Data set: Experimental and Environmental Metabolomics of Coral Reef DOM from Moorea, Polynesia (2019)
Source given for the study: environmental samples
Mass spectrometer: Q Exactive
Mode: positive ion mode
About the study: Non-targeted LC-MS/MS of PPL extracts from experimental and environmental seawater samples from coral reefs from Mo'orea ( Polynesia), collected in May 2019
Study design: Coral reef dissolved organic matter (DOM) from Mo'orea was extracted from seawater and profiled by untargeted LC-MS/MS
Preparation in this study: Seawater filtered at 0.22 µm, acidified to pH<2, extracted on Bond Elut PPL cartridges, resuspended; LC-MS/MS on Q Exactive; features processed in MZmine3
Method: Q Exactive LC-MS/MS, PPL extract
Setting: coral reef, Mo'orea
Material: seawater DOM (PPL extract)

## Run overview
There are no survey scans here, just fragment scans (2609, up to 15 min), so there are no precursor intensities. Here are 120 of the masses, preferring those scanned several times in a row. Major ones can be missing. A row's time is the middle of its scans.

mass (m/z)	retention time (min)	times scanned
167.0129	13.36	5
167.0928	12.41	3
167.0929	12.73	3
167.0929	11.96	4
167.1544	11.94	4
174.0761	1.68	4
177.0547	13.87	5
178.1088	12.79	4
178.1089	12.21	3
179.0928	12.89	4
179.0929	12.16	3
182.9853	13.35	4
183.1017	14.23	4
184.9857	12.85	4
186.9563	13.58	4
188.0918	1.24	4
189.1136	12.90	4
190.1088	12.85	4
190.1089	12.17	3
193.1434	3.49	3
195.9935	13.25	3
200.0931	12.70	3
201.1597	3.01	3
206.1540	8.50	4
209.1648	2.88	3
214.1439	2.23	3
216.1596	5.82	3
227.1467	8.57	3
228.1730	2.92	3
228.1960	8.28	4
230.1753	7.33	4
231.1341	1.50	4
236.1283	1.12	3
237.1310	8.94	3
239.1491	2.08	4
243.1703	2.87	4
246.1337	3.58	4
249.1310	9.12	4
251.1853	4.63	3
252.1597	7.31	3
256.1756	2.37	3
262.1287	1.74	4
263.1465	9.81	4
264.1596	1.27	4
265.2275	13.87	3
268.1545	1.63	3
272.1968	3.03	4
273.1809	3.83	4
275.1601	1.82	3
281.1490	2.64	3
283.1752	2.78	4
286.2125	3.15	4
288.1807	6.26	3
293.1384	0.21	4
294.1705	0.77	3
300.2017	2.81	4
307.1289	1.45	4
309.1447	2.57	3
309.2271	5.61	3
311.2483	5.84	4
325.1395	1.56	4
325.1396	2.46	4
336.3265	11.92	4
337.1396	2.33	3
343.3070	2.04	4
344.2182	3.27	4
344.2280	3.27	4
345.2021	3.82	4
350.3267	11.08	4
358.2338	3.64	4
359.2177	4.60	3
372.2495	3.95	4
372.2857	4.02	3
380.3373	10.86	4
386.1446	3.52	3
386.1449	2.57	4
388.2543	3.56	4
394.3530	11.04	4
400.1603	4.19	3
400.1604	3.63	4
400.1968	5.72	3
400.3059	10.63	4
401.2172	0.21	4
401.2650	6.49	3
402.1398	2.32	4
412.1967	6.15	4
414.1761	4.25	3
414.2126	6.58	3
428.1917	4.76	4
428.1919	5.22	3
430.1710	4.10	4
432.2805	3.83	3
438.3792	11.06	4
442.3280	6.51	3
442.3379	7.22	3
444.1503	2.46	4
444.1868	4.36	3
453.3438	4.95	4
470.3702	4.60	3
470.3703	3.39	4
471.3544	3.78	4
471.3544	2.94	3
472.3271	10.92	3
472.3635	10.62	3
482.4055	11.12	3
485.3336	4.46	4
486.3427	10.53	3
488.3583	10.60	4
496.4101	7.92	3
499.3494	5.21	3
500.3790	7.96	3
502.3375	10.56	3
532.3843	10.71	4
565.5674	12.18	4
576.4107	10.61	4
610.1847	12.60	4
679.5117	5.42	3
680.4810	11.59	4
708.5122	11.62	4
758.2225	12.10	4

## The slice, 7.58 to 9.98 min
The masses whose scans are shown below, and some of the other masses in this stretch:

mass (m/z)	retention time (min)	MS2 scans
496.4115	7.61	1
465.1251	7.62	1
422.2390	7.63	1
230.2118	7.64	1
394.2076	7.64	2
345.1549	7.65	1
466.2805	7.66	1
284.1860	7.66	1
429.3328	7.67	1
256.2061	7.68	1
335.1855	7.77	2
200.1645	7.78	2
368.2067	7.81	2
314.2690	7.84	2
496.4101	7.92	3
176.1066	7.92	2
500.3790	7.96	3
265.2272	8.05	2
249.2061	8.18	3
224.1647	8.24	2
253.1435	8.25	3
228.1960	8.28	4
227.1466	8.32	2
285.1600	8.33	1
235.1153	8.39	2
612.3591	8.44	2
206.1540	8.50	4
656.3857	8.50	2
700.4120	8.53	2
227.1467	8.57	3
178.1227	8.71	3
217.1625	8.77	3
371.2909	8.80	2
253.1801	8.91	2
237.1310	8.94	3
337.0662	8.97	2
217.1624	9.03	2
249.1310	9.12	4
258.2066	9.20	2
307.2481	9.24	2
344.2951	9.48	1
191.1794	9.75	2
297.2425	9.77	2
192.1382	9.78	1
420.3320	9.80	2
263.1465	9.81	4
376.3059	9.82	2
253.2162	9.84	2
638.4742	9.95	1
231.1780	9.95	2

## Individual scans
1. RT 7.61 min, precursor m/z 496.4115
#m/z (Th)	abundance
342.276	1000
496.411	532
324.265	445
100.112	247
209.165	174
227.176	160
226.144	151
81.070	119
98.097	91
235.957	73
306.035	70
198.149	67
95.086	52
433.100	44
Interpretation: Tentative composition C28H54N3O4+. (p = 0.55).
Annotated peaks: 496.411: precursor; 342.276: C18H36N3O3+; 324.265: C18H34N3O2+; 227.176: C12H23N2O2+; 226.144: C12H20NO3+; 209.165: C12H21N2O+; 198.149: C11H20NO2+; 100.112: C6H14N+; 98.097: C6H12N+; 95.086: C7H11+; 81.070: C6H9+

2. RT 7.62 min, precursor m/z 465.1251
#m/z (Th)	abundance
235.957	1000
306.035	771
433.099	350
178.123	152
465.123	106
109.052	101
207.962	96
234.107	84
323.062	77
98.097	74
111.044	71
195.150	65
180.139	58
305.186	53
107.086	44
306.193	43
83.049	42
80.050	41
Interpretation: Formula candidates: C22H26ClN2O5S+, score 0.10. Losses from the precursor: CH4O to 433.099. Low-mass fragments fit 111.044 C6H7O2+, 98.097 C6H12N+.

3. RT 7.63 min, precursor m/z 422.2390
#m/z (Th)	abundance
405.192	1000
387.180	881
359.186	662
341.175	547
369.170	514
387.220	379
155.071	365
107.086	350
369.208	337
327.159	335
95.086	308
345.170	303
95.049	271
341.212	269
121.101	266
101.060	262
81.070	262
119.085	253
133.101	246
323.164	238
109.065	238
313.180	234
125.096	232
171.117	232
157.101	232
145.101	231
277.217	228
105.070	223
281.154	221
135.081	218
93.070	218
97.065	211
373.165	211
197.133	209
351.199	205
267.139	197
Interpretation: Tentative composition C19H36NO9+. Another ion of the same compound would help confirm this. Much of the strong signal is not assigned to this ion.

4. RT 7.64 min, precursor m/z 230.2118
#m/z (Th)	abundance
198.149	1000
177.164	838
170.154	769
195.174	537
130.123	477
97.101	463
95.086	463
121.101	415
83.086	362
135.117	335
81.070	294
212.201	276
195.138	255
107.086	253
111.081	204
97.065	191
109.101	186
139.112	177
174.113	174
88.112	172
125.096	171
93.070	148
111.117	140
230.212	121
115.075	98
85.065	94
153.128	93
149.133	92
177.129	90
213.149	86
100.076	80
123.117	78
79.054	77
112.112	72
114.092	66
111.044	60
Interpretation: Likely formula C13H27NO2 ([M+H]+, ion C13H28NO2+). (p = 0.75). Likely class: Fatty Acyls.
Possible structures for C13H27NO2 [M+H]+ (probability): NC(=O)CCCCCCCCCCCCO (in silico): 0.07; 13-amino-tridecanoic acid, NCCCCCCCCCCCCC(=O)O: 0.05; 12-aminotridecanoic acid, CC(N)CCCCCCCCCCC(=O)O: 0.05; something else: 0.83
Annotated peaks: 230.212: precursor; 212.201: C13H26NO+ loss of H2O; 195.174: C13H23O+ loss of H2O + NH3; 177.164: C13H21+ loss of 2 H2O + NH3; 170.154: C10H20NO+ loss of C3H8O; 153.128: C10H17O+; 149.133: C11H17+; 135.117: C10H15+; 130.123: C7H16NO+; 125.096: C8H13O+; 123.117: C9H15+; 121.101: C9H13+; 115.075: C6H11O2+; 114.092: C6H12NO+; 112.112: C7H14N+; 111.117: C8H15+; 111.081: C7H11O+; 109.101: C8H13+; 107.086: C8H11+; 100.076: C5H10NO+; 97.101: C7H13+; 97.065: C6H9O+; 95.086: C7H11+; 93.070: C7H9+; 88.112: C5H14N+; 85.065: C5H9O+; 83.086: C6H11+; 81.070: C6H9+; 79.054: C6H7+

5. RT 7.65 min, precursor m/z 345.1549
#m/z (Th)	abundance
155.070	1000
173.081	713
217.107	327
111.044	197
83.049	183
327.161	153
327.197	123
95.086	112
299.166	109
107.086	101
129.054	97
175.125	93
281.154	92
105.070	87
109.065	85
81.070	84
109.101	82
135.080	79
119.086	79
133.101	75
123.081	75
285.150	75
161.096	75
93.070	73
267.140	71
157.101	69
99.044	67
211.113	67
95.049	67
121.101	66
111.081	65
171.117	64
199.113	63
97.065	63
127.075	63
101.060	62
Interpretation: The ion at 173.081 would be the monomer if this is a proton-bound dimer. Formula candidates: C16H25O8+, score 0.68. The first would be C16H24O8 as [M+H]+. If C16H25O8+: fragments: 217.107 C10H17O5+, 211.113 C15H15O+, 199.113 C14H15O+, 173.081 C8H13O4+, 171.117 C13H15+, 161.096 C11H13O+, 157.101 C12H13+, 155.070 C8H11O3+, 135.080 C9H11O+, 133.101 C10H13+, 129.054 C6H9O3+, 127.075 C7H11O2+, 123.081 C8H11O+, 121.101 C9H13+, 119.086 C9H11+, 111.081 C7H11O+, 111.044 C6H7O2+, 109.101 C8H13+, 109.065 C7H9O+, 107.086 C8H11+, 105.070 C8H9+, 101.060 C5H9O2+, 99.044 C5H7O2+, 97.065 C6H9O+, 95.086 C7H11+, 95.049 C6H7O+, 93.070 C7H9+, 83.049 C5H7O+, 81.070 C6H9+.

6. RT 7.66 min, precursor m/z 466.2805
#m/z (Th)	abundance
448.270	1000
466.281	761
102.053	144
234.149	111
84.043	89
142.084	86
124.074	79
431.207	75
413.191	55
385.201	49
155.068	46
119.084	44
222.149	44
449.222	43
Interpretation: Ion formula C25H40NO7+; adduct and structure open. This scan alone may not settle the call. (p = 0.95).
Annotated peaks: 466.281: precursor; 448.270: C25H38NO6+ loss of H2O; 385.201: C23H29O5+; 234.149: C14H20NO2+; 222.149: C13H20NO2+

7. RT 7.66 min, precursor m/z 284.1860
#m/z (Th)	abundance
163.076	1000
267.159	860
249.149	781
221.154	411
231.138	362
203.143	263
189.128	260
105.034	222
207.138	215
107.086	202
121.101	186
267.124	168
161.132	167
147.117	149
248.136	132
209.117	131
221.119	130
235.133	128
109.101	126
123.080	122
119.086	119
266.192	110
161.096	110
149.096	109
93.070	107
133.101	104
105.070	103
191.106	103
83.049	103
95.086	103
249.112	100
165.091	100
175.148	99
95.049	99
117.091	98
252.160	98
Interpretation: Likely formula C15H22O4 ([M+NH4]+, ion C15H26NO4+). (p = 0.97).
Annotated peaks: 267.159: C15H23O4+ loss of NH3; 252.160: C14H22NO3+ loss of CH4O; 249.149: C15H21O3+ loss of H2O + NH3; 235.133: C14H19O3+; 231.138: C15H19O2+ loss of 2 H2O + NH3; 221.154: C14H21O2+ loss of CH5NO2; 209.117: C12H17O3+ loss of C3H9NO; 207.138: C13H19O2+ loss of C2H7NO2; 203.143: C14H19O+; 191.106: C12H15O2+; 189.128: C13H17O+; 175.148: C13H19+; 165.091: C10H13O2+; 161.132: C12H17+; 149.096: C10H13O+; 147.117: C11H15+; 133.101: C10H13+; 123.080: C8H11O+; 121.101: C9H13+; 119.086: C9H11+; 117.091: C6H13O2+; 109.101: C8H13+; 107.086: C8H11+; 105.070: C8H9+; 105.034: C7H5O+; 95.086: C7H11+; 95.049: C6H7O+; 93.070: C7H9+; 83.049: C5H7O+

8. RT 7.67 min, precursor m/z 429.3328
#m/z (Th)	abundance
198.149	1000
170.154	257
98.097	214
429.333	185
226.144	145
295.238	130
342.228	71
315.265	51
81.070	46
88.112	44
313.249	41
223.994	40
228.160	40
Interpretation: Formula candidates: C23H45N2O5+, score 0.77. The first would be C23H44N2O5 as [M+H]+. If C23H45N2O5+: fragments: 342.228 C18H32NO5+, 315.265 C17H35N2O3+, 313.249 C17H33N2O3+, 295.238 C17H31N2O2+, 228.160 C12H22NO3+, 226.144 C12H20NO3+, 198.149 C11H20NO2+, 170.154 C10H20NO+, 98.097 C6H12N+, 88.112 C5H14N+, 81.070 C6H9+.

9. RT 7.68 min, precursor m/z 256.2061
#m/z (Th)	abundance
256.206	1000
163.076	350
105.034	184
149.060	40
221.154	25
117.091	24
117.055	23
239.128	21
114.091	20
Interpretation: Tentative composition C18H26N+. May be an in-source fragment.

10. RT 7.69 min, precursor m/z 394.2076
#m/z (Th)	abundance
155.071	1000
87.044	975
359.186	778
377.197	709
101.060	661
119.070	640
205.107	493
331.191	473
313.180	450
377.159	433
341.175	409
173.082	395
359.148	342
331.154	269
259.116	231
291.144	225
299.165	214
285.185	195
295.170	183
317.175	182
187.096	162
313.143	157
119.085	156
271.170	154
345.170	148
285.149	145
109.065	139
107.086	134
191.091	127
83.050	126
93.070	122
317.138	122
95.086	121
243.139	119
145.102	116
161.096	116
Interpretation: Likely formula C17H28O9 ([M+NH4]+, ion C17H32NO9+). This scan alone may not settle the call. (p = 0.91).
Annotated peaks: 291.144: C13H23O7+; 243.139: C16H19O2+; 205.107: C9H17O5+; 191.091: C8H15O5+; 187.096: C9H15O4+; 173.082: C8H13O4+; 161.096: C11H13O+; 155.071: C8H11O3+; 145.102: C11H13+; 119.085: C9H11+; 119.070: C5H11O3+; 109.065: C7H9O+; 107.086: C8H11+; 101.060: C5H9O2+; 95.086: C7H11+; 93.070: C7H9+; 87.044: C4H7O2+; 83.050: C5H7O+

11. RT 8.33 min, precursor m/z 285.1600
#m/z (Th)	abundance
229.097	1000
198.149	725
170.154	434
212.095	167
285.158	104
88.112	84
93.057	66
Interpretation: Likely formula C17H20N2O2 ([M+H]+, ion C17H21N2O2+). (p = 0.73). Likely class: Benzene and substituted derivatives.
Annotated peaks: 285.158: precursor; 229.097: C13H13N2O2+ loss of C4H8; 212.095: C13H12N2O+•; 88.112: C5H14N+

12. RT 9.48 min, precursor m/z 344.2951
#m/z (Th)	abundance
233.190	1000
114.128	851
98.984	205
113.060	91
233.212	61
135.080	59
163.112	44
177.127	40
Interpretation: Tentative composition C23H38NO+. (p = 0.61).
Annotated peaks: 233.190: C16H25O+; 177.127: C12H17O+; 163.112: C11H15O+; 135.080: C9H11O+; 114.128: C7H16N+

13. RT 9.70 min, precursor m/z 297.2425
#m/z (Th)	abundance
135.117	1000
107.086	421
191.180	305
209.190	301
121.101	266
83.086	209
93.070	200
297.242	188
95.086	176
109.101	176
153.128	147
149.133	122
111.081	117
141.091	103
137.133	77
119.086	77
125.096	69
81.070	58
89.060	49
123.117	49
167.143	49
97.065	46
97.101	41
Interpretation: Ion formula C18H33O3+; adduct and structure open. (p = 1.00).
Annotated peaks: 297.242: precursor; 209.190: C14H25O+ loss of C4H8O2; 191.180: C14H23+; 167.143: C11H19O+; 153.128: C10H17O+; 149.133: C11H17+; 141.091: C8H13O2+; 137.133: C10H17+; 135.117: C10H15+; 125.096: C8H13O+; 123.117: C9H15+; 121.101: C9H13+; 119.086: C9H11+; 111.081: C7H11O+; 109.101: C8H13+; 107.086: C8H11+; 97.101: C7H13+; 97.065: C6H9O+; 95.086: C7H11+; 93.070: C7H9+; 83.086: C6H11+; 81.070: C6H9+

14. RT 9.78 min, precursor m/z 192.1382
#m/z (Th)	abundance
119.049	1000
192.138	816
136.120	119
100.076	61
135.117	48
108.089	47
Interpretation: Ion formula C12H18NO+; adduct and structure open. (p = 1.00). Likely class: Benzene and substituted derivatives.
Annotated peaks: 192.138: precursor; 135.117: C10H15+ loss of C2H3NO; 119.049: C8H7O+ loss of C4H11N; 100.076: C5H10NO+ loss of C7H8

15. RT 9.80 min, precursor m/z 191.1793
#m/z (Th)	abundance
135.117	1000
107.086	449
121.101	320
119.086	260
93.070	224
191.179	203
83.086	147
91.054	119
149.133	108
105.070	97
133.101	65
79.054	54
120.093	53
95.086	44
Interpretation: Ion formula C14H23+; adduct and structure open. May be an in-source fragment. (p = 1.00).
Annotated peaks: 191.179: precursor; 149.133: C11H17+ loss of C3H6; 135.117: C10H15+ loss of C4H8; 133.101: C10H13+ loss of C4H10; 121.101: C9H13+ loss of C5H10; 119.086: C9H11+ loss of C5H12; 107.086: C8H11+ loss of C6H12; 105.070: C8H9+ loss of C6H14; 95.086: C7H11+ loss of C7H12; 93.070: C7H9+ loss of C7H14; 91.054: C7H7+; 83.086: C6H11+; 79.054: C6H7+

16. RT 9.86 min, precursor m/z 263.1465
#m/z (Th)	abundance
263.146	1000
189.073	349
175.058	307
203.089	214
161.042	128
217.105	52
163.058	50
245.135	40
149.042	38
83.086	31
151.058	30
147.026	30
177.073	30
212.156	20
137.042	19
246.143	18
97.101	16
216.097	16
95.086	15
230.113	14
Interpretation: Ion formula C16H23OS+; adduct and structure open. (p = 0.91).
Annotated peaks: 263.146: precursor; 245.135: C16H21S+ loss of H2O; 217.105: C14H17S+ loss of C2H6O; 203.089: C13H15S+ loss of C3H8O; 189.073: C12H13S+ loss of C4H10O; 177.073: C11H13S+ loss of C5H10O; 175.058: C11H11S+ loss of C5H12O; 163.058: C10H11S+; 161.042: C10H9S+; 151.058: C9H11S+; 149.042: C9H9S+; 147.026: C9H7S+; 137.042: C8H9S+; 97.101: C7H13+; 95.086: C7H11+; 83.086: C6H11+

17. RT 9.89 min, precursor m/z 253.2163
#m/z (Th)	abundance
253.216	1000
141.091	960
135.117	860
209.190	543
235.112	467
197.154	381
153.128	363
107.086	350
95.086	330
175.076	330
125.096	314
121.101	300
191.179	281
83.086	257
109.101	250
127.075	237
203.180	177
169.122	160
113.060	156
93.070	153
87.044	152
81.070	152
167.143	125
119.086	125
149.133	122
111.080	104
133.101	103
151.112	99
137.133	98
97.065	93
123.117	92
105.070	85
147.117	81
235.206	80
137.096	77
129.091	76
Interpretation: Tentative composition C16H29O2+. (p = 0.75).
Annotated peaks: 253.216: precursor; 235.206: C16H27O+ loss of H2O; 209.190: C14H25O+ loss of C2H4O; 203.180: C15H23+; 197.154: C12H21O2+ loss of C4H8; 191.179: C14H23+ loss of C2H6O2; 169.122: C10H17O2+ loss of C6H12; 167.143: C11H19O+ loss of C5H10O; 153.128: C10H17O+; 151.112: C10H15O+; 149.133: C11H17+; 141.091: C8H13O2+; 137.133: C10H17+; 137.096: C9H13O+; 135.117: C10H15+; 133.101: C10H13+; 129.091: C7H13O2+; 127.075: C7H11O2+; 125.096: C8H13O+; 123.117: C9H15+; 121.101: C9H13+; 119.086: C9H11+; 113.060: C6H9O2+; 111.080: C7H11O+; 109.101: C8H13+; 107.086: C8H11+; 105.070: C8H9+; 97.065: C6H9O+; 95.086: C7H11+; 93.070: C7H9+; 87.044: C4H7O2+; 83.086: C6H11+; 81.070: C6H9+

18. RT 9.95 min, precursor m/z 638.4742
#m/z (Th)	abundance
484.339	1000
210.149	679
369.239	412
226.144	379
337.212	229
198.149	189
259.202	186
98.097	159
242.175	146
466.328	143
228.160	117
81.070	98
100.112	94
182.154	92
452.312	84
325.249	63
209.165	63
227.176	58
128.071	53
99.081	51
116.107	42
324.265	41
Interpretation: Formula candidates: C35H64N3O7+, score 0.18. Low-mass fragments fit 128.071 C6H10NO2+, 100.112 C6H14N+, 99.081 C6H11O+, 98.097 C6H12N+, 81.070 C6H9+.

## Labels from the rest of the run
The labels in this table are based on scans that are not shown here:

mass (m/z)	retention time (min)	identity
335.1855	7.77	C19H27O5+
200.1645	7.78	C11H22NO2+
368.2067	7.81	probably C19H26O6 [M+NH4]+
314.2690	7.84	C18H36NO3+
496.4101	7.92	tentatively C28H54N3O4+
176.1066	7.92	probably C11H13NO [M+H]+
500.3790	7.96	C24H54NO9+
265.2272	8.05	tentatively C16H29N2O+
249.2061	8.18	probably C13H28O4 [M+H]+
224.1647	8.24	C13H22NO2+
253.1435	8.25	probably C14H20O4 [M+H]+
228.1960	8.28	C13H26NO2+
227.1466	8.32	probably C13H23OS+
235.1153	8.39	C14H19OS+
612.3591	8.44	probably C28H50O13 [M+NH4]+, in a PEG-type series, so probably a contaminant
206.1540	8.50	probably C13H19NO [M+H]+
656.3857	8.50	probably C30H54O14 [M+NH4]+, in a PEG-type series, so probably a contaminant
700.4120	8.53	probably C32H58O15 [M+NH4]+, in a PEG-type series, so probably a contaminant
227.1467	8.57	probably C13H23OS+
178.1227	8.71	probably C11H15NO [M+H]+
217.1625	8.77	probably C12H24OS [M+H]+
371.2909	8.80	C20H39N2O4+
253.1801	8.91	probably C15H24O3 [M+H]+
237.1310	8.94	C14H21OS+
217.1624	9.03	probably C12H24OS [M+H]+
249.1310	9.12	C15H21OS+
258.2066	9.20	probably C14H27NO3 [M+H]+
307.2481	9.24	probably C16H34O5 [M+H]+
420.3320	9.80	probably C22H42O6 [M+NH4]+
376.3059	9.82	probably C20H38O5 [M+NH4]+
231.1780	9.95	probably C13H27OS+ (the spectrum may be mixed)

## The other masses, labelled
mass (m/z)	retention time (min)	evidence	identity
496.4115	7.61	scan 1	tentatively C28H54N3O4+
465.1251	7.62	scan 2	unassigned
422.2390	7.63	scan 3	tentatively C19H36NO9+ (the spectrum may be mixed)
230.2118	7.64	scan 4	probably C13H27NO2 [M+H]+
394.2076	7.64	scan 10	probably C17H28O9 [M+NH4]+
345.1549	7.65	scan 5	unassigned
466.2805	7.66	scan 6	probably C25H40NO7+
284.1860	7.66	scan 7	probably C15H22O4 [M+NH4]+
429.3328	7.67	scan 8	unassigned
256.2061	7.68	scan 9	tentatively C18H26N+
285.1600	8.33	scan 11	probably C17H20N2O2 [M+H]+
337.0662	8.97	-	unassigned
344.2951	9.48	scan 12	tentatively C23H38NO+
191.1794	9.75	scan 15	C14H23+
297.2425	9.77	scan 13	C18H33O3+
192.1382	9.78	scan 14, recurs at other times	C12H18NO+ (perhaps background, or a peak's tail)
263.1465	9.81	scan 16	C16H23OS+
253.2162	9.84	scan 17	tentatively C16H29O2+
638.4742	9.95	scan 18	unassigned